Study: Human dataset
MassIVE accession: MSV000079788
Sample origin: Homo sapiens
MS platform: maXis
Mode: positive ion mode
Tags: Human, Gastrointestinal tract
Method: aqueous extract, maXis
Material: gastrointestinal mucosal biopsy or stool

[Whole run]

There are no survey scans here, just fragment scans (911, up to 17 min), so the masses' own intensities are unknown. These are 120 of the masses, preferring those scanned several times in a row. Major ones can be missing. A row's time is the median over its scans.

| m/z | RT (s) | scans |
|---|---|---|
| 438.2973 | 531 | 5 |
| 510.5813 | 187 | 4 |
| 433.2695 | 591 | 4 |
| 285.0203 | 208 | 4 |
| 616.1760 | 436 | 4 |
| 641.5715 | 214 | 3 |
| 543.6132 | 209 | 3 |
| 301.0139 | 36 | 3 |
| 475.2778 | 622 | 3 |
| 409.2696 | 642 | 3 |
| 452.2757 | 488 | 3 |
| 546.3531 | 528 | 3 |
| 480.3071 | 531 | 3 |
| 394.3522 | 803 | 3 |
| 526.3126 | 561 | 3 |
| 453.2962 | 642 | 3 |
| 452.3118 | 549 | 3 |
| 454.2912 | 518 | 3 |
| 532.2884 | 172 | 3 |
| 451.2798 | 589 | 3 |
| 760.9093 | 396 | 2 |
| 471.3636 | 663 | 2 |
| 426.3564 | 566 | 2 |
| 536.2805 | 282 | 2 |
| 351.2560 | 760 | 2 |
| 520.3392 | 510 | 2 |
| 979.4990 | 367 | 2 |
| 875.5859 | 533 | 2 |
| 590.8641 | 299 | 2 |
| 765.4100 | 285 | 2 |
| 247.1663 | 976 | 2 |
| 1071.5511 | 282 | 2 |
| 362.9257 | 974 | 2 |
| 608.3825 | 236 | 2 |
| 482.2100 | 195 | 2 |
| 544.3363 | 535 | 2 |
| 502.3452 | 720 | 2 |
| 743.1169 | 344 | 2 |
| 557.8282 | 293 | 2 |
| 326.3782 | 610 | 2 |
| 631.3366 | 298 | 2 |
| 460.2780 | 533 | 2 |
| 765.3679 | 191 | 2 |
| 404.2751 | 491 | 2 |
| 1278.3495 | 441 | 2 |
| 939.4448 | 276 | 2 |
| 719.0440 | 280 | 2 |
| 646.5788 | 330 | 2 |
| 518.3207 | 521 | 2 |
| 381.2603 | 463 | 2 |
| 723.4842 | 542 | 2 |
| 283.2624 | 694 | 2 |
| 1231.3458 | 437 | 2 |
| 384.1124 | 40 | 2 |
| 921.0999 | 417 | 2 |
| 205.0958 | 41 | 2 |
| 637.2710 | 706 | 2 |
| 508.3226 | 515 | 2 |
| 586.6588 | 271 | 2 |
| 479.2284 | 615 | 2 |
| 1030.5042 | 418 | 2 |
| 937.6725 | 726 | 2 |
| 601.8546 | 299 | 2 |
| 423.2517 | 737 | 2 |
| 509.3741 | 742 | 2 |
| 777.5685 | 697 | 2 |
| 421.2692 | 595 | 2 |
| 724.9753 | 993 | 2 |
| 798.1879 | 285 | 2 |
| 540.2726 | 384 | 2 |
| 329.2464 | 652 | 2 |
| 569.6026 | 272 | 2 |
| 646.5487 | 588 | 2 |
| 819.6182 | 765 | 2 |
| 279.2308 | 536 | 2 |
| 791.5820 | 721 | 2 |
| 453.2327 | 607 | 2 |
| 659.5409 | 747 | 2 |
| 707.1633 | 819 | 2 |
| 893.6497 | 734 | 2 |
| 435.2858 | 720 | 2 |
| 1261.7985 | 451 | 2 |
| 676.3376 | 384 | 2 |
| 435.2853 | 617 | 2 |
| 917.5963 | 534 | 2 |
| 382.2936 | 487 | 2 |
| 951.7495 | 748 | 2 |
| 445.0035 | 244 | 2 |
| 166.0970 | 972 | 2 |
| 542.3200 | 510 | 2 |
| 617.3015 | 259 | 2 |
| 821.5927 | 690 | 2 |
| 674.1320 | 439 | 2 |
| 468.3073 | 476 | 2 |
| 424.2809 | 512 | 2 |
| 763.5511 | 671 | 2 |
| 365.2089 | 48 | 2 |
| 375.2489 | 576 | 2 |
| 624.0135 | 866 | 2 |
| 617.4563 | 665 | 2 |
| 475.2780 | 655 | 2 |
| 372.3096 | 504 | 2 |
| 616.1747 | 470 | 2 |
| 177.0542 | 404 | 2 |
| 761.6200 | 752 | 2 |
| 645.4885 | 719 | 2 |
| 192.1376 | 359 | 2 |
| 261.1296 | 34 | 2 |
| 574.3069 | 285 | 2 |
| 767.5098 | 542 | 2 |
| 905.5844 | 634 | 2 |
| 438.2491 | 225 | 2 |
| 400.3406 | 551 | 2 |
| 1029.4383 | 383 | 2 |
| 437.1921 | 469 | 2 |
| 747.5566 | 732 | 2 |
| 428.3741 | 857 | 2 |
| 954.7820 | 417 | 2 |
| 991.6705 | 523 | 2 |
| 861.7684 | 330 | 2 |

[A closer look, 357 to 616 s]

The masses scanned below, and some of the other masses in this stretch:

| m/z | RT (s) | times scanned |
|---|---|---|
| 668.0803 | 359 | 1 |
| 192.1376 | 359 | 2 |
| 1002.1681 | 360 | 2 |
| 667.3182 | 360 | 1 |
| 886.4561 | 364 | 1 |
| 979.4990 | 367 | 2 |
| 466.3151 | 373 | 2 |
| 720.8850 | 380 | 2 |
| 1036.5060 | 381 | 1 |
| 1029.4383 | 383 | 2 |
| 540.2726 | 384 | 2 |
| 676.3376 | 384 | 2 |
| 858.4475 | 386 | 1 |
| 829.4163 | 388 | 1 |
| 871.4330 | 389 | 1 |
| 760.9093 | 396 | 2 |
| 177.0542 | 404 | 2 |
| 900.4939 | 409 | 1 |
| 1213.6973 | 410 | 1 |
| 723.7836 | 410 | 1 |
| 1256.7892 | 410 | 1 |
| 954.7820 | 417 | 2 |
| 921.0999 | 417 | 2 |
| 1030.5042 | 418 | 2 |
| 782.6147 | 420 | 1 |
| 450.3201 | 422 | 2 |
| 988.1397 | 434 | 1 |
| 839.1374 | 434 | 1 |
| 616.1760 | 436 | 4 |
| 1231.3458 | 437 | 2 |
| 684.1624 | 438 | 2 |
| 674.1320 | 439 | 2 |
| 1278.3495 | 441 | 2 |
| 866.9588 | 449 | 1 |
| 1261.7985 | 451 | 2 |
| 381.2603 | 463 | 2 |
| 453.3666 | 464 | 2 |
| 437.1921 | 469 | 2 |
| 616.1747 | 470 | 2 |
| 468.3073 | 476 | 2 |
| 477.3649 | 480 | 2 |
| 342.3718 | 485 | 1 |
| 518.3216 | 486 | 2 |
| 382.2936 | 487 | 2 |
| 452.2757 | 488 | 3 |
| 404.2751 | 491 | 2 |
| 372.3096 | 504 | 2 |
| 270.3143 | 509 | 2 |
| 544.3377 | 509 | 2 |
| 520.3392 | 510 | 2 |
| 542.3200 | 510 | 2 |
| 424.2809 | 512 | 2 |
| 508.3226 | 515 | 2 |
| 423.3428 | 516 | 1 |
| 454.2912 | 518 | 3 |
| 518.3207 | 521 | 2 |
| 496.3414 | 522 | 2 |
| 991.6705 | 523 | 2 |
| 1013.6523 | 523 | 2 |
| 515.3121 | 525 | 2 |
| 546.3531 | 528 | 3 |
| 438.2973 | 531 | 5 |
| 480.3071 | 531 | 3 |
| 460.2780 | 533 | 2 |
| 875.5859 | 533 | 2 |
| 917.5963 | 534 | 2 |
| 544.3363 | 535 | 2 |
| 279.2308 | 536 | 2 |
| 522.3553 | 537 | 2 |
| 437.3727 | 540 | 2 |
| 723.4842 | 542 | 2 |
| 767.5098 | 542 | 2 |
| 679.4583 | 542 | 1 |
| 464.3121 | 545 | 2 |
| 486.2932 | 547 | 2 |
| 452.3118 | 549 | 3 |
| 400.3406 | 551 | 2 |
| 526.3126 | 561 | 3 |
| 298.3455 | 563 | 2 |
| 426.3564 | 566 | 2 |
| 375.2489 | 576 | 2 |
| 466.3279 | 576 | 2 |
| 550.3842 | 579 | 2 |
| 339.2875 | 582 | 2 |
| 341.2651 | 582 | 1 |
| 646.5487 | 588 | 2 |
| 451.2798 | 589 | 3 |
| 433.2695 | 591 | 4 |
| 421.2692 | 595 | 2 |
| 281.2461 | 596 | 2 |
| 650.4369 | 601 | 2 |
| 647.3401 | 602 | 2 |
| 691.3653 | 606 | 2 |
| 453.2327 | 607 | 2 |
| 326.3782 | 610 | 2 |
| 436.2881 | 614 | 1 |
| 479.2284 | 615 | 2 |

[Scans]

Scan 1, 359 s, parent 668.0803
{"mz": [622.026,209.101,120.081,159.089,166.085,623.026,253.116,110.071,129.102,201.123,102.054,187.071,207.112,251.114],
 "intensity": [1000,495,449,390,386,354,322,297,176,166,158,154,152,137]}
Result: Fragments with one fitting formula: 120.081 C8H10N+, 102.054 C4H8NO2+. Commonly read as 120.081 (phenylalanine immonium), though other structures fit. No confident formula. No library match.

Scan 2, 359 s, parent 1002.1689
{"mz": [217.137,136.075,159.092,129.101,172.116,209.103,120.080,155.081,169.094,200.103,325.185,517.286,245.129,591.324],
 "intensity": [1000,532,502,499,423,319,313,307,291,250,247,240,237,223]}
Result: No confident formula. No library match.

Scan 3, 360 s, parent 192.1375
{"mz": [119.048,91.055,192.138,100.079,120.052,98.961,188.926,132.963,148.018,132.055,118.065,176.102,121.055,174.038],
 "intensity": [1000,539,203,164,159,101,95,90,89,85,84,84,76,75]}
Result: The ion is C12H18NO+. A better scan would help confirm this. Estimated probability 0.98.
Peak formulas, by exact mass: m/z 91.055 C7H7+; m/z 118.065 C8H8N+; m/z 119.048 C8H7O+; m/z 192.138 C12H18NO+ (precursor)

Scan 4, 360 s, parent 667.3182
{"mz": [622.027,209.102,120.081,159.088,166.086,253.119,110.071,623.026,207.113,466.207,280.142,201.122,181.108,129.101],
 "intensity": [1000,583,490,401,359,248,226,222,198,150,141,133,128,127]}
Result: Fragments with one fitting formula: 120.081 C8H10N+. Commonly read as 120.081 (phenylalanine immonium), though other structures fit. No confident formula. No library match.

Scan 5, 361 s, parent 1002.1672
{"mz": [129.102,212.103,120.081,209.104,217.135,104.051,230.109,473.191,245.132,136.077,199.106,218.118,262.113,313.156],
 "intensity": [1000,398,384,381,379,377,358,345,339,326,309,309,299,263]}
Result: Fragments with one fitting formula: 136.077 C8H10NO+, 120.081 C8H10N+. Commonly read as 136.077 (tyrosine immonium), 120.081 (phenylalanine immonium), though other structures fit. No confident formula. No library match.

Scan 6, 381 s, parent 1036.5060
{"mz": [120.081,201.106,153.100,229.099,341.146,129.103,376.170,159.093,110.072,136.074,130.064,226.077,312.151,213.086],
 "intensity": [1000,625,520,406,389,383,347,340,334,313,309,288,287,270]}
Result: Fragments with one fitting formula: 120.081 C8H10N+. Commonly read as 120.081 (phenylalanine immonium), though other structures fit. No confident formula. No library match.

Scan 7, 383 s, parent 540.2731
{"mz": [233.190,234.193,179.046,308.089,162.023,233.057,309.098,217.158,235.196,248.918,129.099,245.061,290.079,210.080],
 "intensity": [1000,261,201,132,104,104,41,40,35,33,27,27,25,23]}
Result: Best ion formula, uncertain: C26H42N3O7S+. Estimated probability 0.78.
Peak formulas, by exact mass: m/z 162.023 C5H8NO3S+; m/z 179.046 C8H7N2O3+; m/z 233.190 C16H25O+

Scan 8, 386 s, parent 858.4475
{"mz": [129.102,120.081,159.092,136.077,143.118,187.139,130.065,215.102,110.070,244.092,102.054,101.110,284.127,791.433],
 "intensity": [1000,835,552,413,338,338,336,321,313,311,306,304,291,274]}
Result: Fragments with one fitting formula: 136.077 C8H10NO+, 130.065 C9H8N+, 120.081 C8H10N+, 102.054 C4H8NO2+. Commonly read as 136.077 (tyrosine immonium), 130.065 (indole methylene), 120.081 (phenylalanine immonium), though other structures fit. No confident formula. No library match.

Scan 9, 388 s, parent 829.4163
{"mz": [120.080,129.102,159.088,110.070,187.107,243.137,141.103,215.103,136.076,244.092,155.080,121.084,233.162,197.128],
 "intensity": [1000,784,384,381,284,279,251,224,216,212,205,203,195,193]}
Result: Fragments with one fitting formula: 136.076 C8H10NO+. Commonly read as 136.076 (tyrosine immonium), though other structures fit. No confident formula. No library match.

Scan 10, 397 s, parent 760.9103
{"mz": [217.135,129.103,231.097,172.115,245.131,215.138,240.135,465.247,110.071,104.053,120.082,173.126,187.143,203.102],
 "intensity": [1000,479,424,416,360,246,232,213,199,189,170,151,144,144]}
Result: Fragments with one fitting formula: 120.082 C8H10N+. Commonly read as 120.082 (phenylalanine immonium), though other structures fit. No confident formula. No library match.

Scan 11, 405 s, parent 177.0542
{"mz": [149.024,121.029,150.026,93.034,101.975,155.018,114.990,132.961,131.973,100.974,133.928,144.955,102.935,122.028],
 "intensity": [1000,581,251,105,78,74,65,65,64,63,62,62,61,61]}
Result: [M+H-H2O]+ of C10H10O4; best candidate, uncertain: Monoethyl phthalate, CCOC(=O)c1ccccc1C(=O)O. A better scan would help confirm this. Estimated probability 0.56.
Peak formulas, by exact mass: m/z 93.034 C6H5O+; m/z 121.029 C7H5O2+; m/z 149.024 C8H5O3+
Chance of each structure for C10H10O4 [M+H-H2O]+: Monoethyl phthalate, CCOC(=O)c1ccccc1C(=O)O (56%); something else (44%)

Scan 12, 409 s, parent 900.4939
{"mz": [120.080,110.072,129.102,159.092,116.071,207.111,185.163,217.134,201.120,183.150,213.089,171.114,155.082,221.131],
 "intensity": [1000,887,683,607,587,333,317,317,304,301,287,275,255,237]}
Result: Fragments with one fitting formula: 120.080 C8H10N+, 116.071 C5H10NO2+. Commonly read as 120.080 (phenylalanine immonium), though other structures fit. No confident formula. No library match.

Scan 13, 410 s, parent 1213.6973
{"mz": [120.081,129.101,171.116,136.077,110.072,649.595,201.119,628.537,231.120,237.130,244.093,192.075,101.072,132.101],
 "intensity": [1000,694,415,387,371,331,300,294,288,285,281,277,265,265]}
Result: Fragments with one fitting formula: 120.081 C8H10N+, 101.072 C4H9N2O+. Commonly read as 120.081 (phenylalanine immonium), though other structures fit. No confident formula. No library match.

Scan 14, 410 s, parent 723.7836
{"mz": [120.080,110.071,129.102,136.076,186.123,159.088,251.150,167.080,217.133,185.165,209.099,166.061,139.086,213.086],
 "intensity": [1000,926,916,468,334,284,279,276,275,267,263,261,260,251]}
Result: No confident formula. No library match.

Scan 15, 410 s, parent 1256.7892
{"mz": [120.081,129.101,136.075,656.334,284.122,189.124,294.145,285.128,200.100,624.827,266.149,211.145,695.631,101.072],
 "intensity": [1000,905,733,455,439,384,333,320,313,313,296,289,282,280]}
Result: Fragments with one fitting formula: 120.081 C8H10N+, 101.072 C4H9N2O+. Commonly read as 120.081 (phenylalanine immonium), though other structures fit. No confident formula. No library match.

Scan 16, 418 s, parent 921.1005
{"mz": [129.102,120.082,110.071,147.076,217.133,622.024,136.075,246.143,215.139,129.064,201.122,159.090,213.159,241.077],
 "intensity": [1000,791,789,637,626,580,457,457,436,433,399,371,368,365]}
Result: Fragments with one fitting formula: 147.076 C5H11N2O3+, 120.082 C8H10N+. Commonly read as 120.082 (phenylalanine immonium), though other structures fit. No confident formula. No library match.

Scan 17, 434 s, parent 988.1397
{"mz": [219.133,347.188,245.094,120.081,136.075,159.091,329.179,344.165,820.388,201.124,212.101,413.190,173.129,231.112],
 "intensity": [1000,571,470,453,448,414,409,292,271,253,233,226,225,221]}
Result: Fragments with one fitting formula: 120.081 C8H10N+. Commonly read as 120.081 (phenylalanine immonium), though other structures fit. No confident formula. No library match.

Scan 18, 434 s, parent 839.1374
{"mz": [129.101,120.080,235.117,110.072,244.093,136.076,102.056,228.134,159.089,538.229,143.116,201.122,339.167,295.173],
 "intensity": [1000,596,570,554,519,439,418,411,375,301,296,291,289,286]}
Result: Fragments with one fitting formula: 102.056 C4H8NO2+. No confident formula. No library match.

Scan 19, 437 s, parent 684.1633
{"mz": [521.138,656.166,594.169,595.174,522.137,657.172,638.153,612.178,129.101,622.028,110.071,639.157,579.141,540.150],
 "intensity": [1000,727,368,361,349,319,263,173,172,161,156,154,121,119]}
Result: Precursor loses CO to 656.166. No confident formula. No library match.

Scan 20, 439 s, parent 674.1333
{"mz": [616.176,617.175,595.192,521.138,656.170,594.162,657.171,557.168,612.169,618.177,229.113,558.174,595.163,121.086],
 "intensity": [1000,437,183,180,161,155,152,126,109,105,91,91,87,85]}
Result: Fragments with one fitting formula: 121.086 C5H13O3+. No confident formula. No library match.

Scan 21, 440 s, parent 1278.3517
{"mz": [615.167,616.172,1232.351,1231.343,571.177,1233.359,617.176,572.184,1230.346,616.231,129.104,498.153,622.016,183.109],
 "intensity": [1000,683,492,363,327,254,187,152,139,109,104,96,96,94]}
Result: Precursor loses CH2O2 to 1232.351, CH4S to 1230.346. No confident formula. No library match.

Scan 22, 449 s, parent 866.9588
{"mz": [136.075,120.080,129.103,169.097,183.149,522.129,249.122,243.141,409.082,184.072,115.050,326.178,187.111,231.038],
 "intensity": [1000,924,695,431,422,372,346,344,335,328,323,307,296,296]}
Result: Fragments with one fitting formula: 120.080 C8H10N+. Commonly read as 120.080 (phenylalanine immonium), though other structures fit. No confident formula. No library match.

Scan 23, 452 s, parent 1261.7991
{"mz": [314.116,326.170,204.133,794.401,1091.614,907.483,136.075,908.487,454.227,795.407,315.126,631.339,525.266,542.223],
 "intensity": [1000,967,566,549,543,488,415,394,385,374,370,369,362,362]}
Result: No confident formula. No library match.

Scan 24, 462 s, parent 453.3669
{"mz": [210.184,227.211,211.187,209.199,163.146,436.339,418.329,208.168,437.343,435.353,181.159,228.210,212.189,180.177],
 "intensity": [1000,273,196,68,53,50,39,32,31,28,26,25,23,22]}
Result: Best ion formula, uncertain: C26H49N2O4+. Estimated probability 0.85.
Peak formulas, by exact mass: m/z 210.184 C13H24NO+; m/z 227.211 C13H27N2O+; m/z 436.339 C26H46NO4+

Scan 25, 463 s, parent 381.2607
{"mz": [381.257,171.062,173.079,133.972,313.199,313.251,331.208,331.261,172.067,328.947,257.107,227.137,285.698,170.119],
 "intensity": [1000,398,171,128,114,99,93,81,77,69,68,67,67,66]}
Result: Precursor loses C5H8 to 313.199. Fragments with one fitting formula: 170.119 C9H16NO2+. No confident formula. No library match.

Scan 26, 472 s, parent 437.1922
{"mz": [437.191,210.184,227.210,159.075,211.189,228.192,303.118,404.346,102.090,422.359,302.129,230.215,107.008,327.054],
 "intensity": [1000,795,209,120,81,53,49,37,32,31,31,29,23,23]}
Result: Best ion formula, uncertain: C24H30NaO6+. A better scan would help confirm this. Some main peaks are unassigned, so the spectrum may be mixed.

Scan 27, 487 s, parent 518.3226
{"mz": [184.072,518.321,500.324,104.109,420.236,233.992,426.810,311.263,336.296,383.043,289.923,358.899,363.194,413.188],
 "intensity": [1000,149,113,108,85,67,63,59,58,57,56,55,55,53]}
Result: A weak lead: LPC 18:3, C26H48NO7P, [M+H]+. Estimated probability 0.59.
Peak formulas, by exact mass: m/z 184.072 C5H15NO4P+; m/z 363.194 C17H32O6P+; m/z 518.321 C26H49NO7P+ (precursor)

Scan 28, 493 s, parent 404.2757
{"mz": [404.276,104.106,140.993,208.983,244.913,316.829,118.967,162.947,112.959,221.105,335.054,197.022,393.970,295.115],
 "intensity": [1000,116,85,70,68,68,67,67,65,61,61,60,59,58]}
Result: The ion is C22H39NNaO4+. Another ion of the same compound would help confirm this.

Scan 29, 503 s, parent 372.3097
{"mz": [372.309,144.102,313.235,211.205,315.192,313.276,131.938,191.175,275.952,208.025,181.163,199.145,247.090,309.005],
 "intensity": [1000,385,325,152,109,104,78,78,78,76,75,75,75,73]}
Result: Best ion formula, uncertain: C21H42NO4+.

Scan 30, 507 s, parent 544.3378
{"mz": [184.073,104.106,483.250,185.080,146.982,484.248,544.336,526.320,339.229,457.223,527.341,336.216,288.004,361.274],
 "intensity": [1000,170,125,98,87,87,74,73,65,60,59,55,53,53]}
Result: Ion C28H51NO7P+, likely [M+H]+ of C28H50NO7P; structure open. Estimated probability 0.82.
Peak formulas, by exact mass: m/z 104.106 C5H14NO+; m/z 184.073 C5H15NO4P+; m/z 185.080 C9H13O4+; m/z 336.216 C19H30NO4+; m/z 339.229 C16H36O5P+; m/z 361.274 C23H37O3+; m/z 544.336 C28H51NO7P+ (precursor)

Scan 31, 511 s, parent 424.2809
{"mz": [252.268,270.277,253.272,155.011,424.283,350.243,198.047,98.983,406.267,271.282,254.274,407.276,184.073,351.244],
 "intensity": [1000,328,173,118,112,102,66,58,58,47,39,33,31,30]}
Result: A weak lead: LPE O-15:1, C20H42NO6P, [M+H]+. Estimated probability 0.82.
Peak formulas, by exact mass: m/z 98.983 H4O4P+; m/z 155.011 C3H8O5P+; m/z 252.268 C17H34N+; m/z 270.277 C17H36NO+; m/z 350.243 C17H37NO4P+; m/z 424.283 C20H43NO6P+ (precursor)

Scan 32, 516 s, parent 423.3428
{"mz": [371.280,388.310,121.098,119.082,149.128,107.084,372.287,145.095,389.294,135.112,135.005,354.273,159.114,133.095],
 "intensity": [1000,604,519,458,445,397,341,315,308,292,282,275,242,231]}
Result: Fragments with one fitting formula: 135.112 C5H15N2O2+. No confident formula. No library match.

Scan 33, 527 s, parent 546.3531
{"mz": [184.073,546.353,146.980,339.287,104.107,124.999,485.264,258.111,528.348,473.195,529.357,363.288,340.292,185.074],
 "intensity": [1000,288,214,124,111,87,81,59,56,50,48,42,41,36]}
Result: Ion C28H53NO7P+, likely [M+H]+ of C28H52NO7P; structure open. Estimated probability 0.94.
Peak formulas, by exact mass: m/z 104.107 C5H14NO+; m/z 124.999 C2H6O4P+; m/z 184.073 C5H15NO4P+; m/z 339.287 C21H39O3+; m/z 363.288 C23H39O3+; m/z 528.348 C28H51NO6P+; m/z 546.353 C28H53NO7P+ (precursor)

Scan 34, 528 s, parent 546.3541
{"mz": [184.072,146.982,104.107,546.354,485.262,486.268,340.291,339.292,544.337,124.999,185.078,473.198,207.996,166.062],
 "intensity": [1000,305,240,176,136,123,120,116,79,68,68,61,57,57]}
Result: Probably LPC 20:3, C28H52NO7P, as [M+H]+. Estimated probability 0.78.
Peak formulas, by exact mass: m/z 104.107 C5H14NO+; m/z 124.999 C2H6O4P+; m/z 166.062 C5H13NO3P+; m/z 184.072 C5H15NO4P+; m/z 546.354 C28H53NO7P+ (precursor)

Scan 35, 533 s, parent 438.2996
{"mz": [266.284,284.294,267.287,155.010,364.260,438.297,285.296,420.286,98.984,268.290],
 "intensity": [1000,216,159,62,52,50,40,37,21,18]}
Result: LPE O-16:1, C21H44NO6P, [M+H]+ (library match).
Peak formulas, by exact mass: m/z 98.984 H4O4P+; m/z 155.010 C3H8O5P+; m/z 266.284 C18H36N+; m/z 284.294 C18H38NO+; m/z 364.260 C18H39NO4P+; m/z 420.286 C21H43NO5P+; m/z 438.297 C21H45NO6P+ (precursor)

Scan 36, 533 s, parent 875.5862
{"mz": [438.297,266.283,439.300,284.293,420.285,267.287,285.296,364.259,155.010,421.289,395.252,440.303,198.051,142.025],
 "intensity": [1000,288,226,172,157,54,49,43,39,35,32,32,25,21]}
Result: Comes out with scan 35, and together they fit one molecule, C21H44NO6P, as [M+H]+ there and [2M+H]+ here. So this ion is probably C42H89N2O12P2+.
Peak formulas, by exact mass: m/z 266.283 C18H36N+; m/z 284.293 C18H38NO+; m/z 364.259 C18H39NO4P+; m/z 420.285 C21H43NO5P+

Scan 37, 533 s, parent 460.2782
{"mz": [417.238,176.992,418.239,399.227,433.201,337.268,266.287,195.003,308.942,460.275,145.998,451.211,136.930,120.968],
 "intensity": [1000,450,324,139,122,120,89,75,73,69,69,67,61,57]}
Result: Elutes with scan 35, and together they fit one molecule, C21H44NO6P, as [M+H]+ there and [M+Na]+ here. The ion is then C21H44NNaO6P+.
Peak formulas, by exact mass: m/z 120.968 C2H2O4P+; m/z 145.998 C2H6NNaO3P+; m/z 176.992 C3H7NaO5P+; m/z 195.003 C3H9NaO6P+; m/z 337.268 C19H38NaO3+; m/z 399.227 C19H37NaO5P+; m/z 417.238 C19H39NaO6P+; m/z 460.275 C21H44NNaO6P+ (precursor)

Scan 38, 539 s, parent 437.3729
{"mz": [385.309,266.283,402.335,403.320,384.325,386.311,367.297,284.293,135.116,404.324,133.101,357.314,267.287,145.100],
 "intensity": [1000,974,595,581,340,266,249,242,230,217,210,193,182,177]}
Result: Precursor loses H2O + NH3 to 402.335. Candidate ion formulas, none certain: C26H49N2O3+, score 0.59. If right, neutral C26H48N2O3, [M+H]+. Under C26H49N2O3+: fragment formulas: 402.335 C26H44NO2+, 384.325 C26H42NO+, 367.297 C21H39N2O3+, 357.314 C25H41O+, 284.293 C18H38NO+, 266.283 C18H36N+, 145.100 C11H13+, 135.116 C10H15+, 133.101 C10H13+. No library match.

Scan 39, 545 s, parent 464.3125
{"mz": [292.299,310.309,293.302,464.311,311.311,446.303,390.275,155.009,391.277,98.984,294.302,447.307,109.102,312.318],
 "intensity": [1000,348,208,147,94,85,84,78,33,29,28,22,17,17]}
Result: [M+H]+ of LPE O-18:2, C23H46NO6P; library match, given at the level the spectrum supports.
Peak formulas, by exact mass: m/z 155.009 C3H8O5P+; m/z 292.299 C20H38N+; m/z 310.309 C20H40NO+; m/z 390.275 C20H41NO4P+; m/z 446.303 C23H45NO5P+; m/z 464.311 C23H47NO6P+ (precursor)

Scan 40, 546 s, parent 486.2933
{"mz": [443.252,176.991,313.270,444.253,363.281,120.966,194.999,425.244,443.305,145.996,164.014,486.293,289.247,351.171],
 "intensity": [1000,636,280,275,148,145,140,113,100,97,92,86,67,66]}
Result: Elutes with scan 39, and together they fit one molecule, C23H46NO6P, as [M+H]+ there and [M+Na]+ here. A weak lead: LPE O-18:2, C23H46NO6P, [M+Na]+. Estimated probability 0.57.
Peak formulas, by exact mass: m/z 176.991 C3H7NaO5P+; m/z 425.244 C21H39NaO5P+; m/z 443.252 C21H41NaO6P+; m/z 486.293 C23H46NNaO6P+ (precursor)

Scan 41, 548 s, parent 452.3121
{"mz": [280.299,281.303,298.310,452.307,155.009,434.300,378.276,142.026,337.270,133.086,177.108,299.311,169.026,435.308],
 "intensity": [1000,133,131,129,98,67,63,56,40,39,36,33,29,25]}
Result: A weak lead: LPE O-17:1, C22H46NO6P, [M+H]+. Estimated probability 0.61.
Peak formulas, by exact mass: m/z 142.026 C2H9NO4P+; m/z 155.009 C3H8O5P+; m/z 280.299 C19H38N+; m/z 298.310 C19H40NO+; m/z 378.276 C19H41NO4P+; m/z 434.300 C22H45NO5P+

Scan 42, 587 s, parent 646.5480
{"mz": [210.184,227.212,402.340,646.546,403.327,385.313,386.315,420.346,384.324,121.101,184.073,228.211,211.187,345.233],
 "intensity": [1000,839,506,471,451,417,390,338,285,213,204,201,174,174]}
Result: Fragments with one fitting formula: 121.101 C9H13+. No confident formula. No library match.

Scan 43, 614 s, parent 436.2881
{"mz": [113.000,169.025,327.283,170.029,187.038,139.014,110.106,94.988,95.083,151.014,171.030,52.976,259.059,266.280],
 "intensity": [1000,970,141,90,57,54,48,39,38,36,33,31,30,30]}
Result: Ion C22H44O6P+, likely [M+H]+ of C22H43O6P; structure open. What was isolated is the M+1 isotope of that ion. Estimated probability 0.83.

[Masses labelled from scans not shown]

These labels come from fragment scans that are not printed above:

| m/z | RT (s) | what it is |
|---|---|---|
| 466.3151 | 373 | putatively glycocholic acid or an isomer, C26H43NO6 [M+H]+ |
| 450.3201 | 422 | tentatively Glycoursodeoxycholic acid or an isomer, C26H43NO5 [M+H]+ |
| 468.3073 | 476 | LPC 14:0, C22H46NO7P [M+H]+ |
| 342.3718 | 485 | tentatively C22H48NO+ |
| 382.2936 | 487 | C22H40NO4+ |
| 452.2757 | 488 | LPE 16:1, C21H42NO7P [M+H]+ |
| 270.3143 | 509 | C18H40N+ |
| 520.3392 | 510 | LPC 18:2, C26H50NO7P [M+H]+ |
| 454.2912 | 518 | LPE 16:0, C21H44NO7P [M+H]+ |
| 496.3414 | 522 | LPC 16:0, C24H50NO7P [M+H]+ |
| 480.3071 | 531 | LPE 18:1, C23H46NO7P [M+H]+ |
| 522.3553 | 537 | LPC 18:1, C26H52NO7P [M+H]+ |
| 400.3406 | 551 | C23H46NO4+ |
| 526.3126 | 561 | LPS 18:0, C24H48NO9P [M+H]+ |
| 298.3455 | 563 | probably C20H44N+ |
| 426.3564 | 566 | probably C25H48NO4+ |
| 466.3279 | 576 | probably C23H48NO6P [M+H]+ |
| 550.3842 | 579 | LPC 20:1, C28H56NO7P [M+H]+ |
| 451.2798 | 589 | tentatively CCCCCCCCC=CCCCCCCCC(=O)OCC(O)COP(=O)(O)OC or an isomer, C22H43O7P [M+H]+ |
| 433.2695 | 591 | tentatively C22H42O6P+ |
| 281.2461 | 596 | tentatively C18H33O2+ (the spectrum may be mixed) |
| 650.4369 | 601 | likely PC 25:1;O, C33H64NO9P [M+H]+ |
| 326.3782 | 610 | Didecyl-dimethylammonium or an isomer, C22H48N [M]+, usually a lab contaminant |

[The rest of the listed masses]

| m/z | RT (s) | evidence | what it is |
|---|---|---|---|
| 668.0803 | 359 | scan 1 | not assigned |
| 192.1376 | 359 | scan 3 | probably C12H18NO+ |
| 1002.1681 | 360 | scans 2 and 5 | not assigned |
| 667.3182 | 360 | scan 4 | not assigned |
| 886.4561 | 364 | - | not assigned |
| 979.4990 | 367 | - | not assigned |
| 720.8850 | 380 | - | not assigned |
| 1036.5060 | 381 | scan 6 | not assigned |
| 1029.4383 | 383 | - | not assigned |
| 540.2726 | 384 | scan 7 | tentatively C26H42N3O7S+ |
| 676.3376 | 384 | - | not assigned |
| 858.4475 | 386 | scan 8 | not assigned |
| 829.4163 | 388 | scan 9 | not assigned |
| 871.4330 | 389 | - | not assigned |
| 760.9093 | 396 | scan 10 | not assigned |
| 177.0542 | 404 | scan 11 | tentatively Monoethyl phthalate, C10H10O4 [M+H-H2O]+, usually a lab contaminant |
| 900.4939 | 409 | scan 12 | not assigned |
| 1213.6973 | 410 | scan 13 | not assigned |
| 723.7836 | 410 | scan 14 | not assigned |
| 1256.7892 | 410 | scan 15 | not assigned |
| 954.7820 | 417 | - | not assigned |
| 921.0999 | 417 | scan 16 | not assigned |
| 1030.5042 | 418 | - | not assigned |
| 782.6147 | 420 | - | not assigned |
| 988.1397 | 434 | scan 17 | not assigned |
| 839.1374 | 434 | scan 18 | not assigned |
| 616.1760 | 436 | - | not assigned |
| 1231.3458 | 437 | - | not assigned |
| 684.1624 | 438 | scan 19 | not assigned |
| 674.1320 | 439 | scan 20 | not assigned |
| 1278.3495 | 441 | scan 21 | not assigned |
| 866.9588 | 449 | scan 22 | not assigned |
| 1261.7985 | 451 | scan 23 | not assigned |
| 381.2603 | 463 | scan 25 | not assigned |
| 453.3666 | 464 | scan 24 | tentatively C26H49N2O4+ |
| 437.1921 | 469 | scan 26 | tentatively C24H30NaO6+ (the spectrum may be mixed) |
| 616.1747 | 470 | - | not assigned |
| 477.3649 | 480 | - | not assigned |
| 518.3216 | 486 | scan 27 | tentatively LPC 18:3, C26H48NO7P [M+H]+ |
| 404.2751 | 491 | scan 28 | probably C22H39NNaO4+ |
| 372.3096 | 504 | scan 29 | tentatively C21H42NO4+ |
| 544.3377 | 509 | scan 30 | probably C28H50NO7P [M+H]+ |
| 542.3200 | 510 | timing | probably [M+Na]+ of the molecule that gives 520.3392 (LPC 18:2) |
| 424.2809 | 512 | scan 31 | tentatively LPE O-15:1, C20H42NO6P [M+H]+ |
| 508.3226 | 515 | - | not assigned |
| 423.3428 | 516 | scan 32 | not assigned |
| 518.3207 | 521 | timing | probably [M+Na]+ of the molecule that gives 496.3414 (LPC 16:0) |
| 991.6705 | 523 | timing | probably [2M+H]+ of the molecule that gives 496.3414 (LPC 16:0) |
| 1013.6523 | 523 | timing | probably [2M+Na]+ of the molecule that gives 496.3414 (LPC 16:0) |
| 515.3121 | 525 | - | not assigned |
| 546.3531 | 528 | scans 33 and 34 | likely LPC 20:3, C28H52NO7P [M+H]+ |
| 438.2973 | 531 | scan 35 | putatively LPE O-16:1, C21H44NO6P [M+H]+ |
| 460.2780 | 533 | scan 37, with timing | probably [M+Na]+ of the molecule that gives 438.2973 (putatively LPE O-16:1) |
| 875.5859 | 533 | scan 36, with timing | probably [2M+H]+ of the molecule that gives 438.2973 (putatively LPE O-16:1) |
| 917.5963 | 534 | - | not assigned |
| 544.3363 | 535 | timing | probably [M+Na]+ of the molecule that gives 522.3553 (LPC 18:1) |
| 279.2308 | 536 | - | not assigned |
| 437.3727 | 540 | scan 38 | not assigned |
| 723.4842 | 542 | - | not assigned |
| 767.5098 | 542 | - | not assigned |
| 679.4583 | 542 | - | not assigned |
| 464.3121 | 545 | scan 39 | putatively LPE O-18:2, C23H46NO6P [M+H]+ |
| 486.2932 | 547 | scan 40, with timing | probably [M+Na]+ of the molecule that gives 464.3121 (putatively LPE O-18:2) |
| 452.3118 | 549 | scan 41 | tentatively LPE O-17:1, C22H46NO6P [M+H]+ |
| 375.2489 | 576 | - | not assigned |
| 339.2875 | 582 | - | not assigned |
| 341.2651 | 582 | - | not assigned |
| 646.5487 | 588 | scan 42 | not assigned |
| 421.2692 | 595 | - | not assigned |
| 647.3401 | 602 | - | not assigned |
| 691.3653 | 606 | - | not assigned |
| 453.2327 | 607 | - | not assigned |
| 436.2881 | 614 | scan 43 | perhaps an isotope peak of C22H44O6P+ |
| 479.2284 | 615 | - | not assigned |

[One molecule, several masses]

- At 510 s, 2 masses probably come from one molecule, LPC 18:2 (C26H50NO7P): 520.3392 [M+H]+ and 542.3200 [M+Na]+.
- At 522 s, 4 masses probably come from one molecule, LPC 16:0 (C24H50NO7P): 496.3414 [M+H]+, 518.3207 [M+Na]+, 991.6705 [2M+H]+ and 1013.6523 [2M+Na]+.
- At 531 s, 3 masses probably come from one molecule, putatively LPE O-16:1 (C21H44NO6P): 438.2973 [M+H]+, 460.2780 [M+Na]+ and 875.5859 [2M+H]+.
- At 537 s, 2 masses probably come from one molecule, LPC 18:1 (C26H52NO7P): 522.3553 [M+H]+ and 544.3363 [M+Na]+.
- At 545 s, 2 masses probably come from one molecule, putatively LPE O-18:2 (C23H46NO6P): 464.3121 [M+H]+ and 486.2932 [M+Na]+.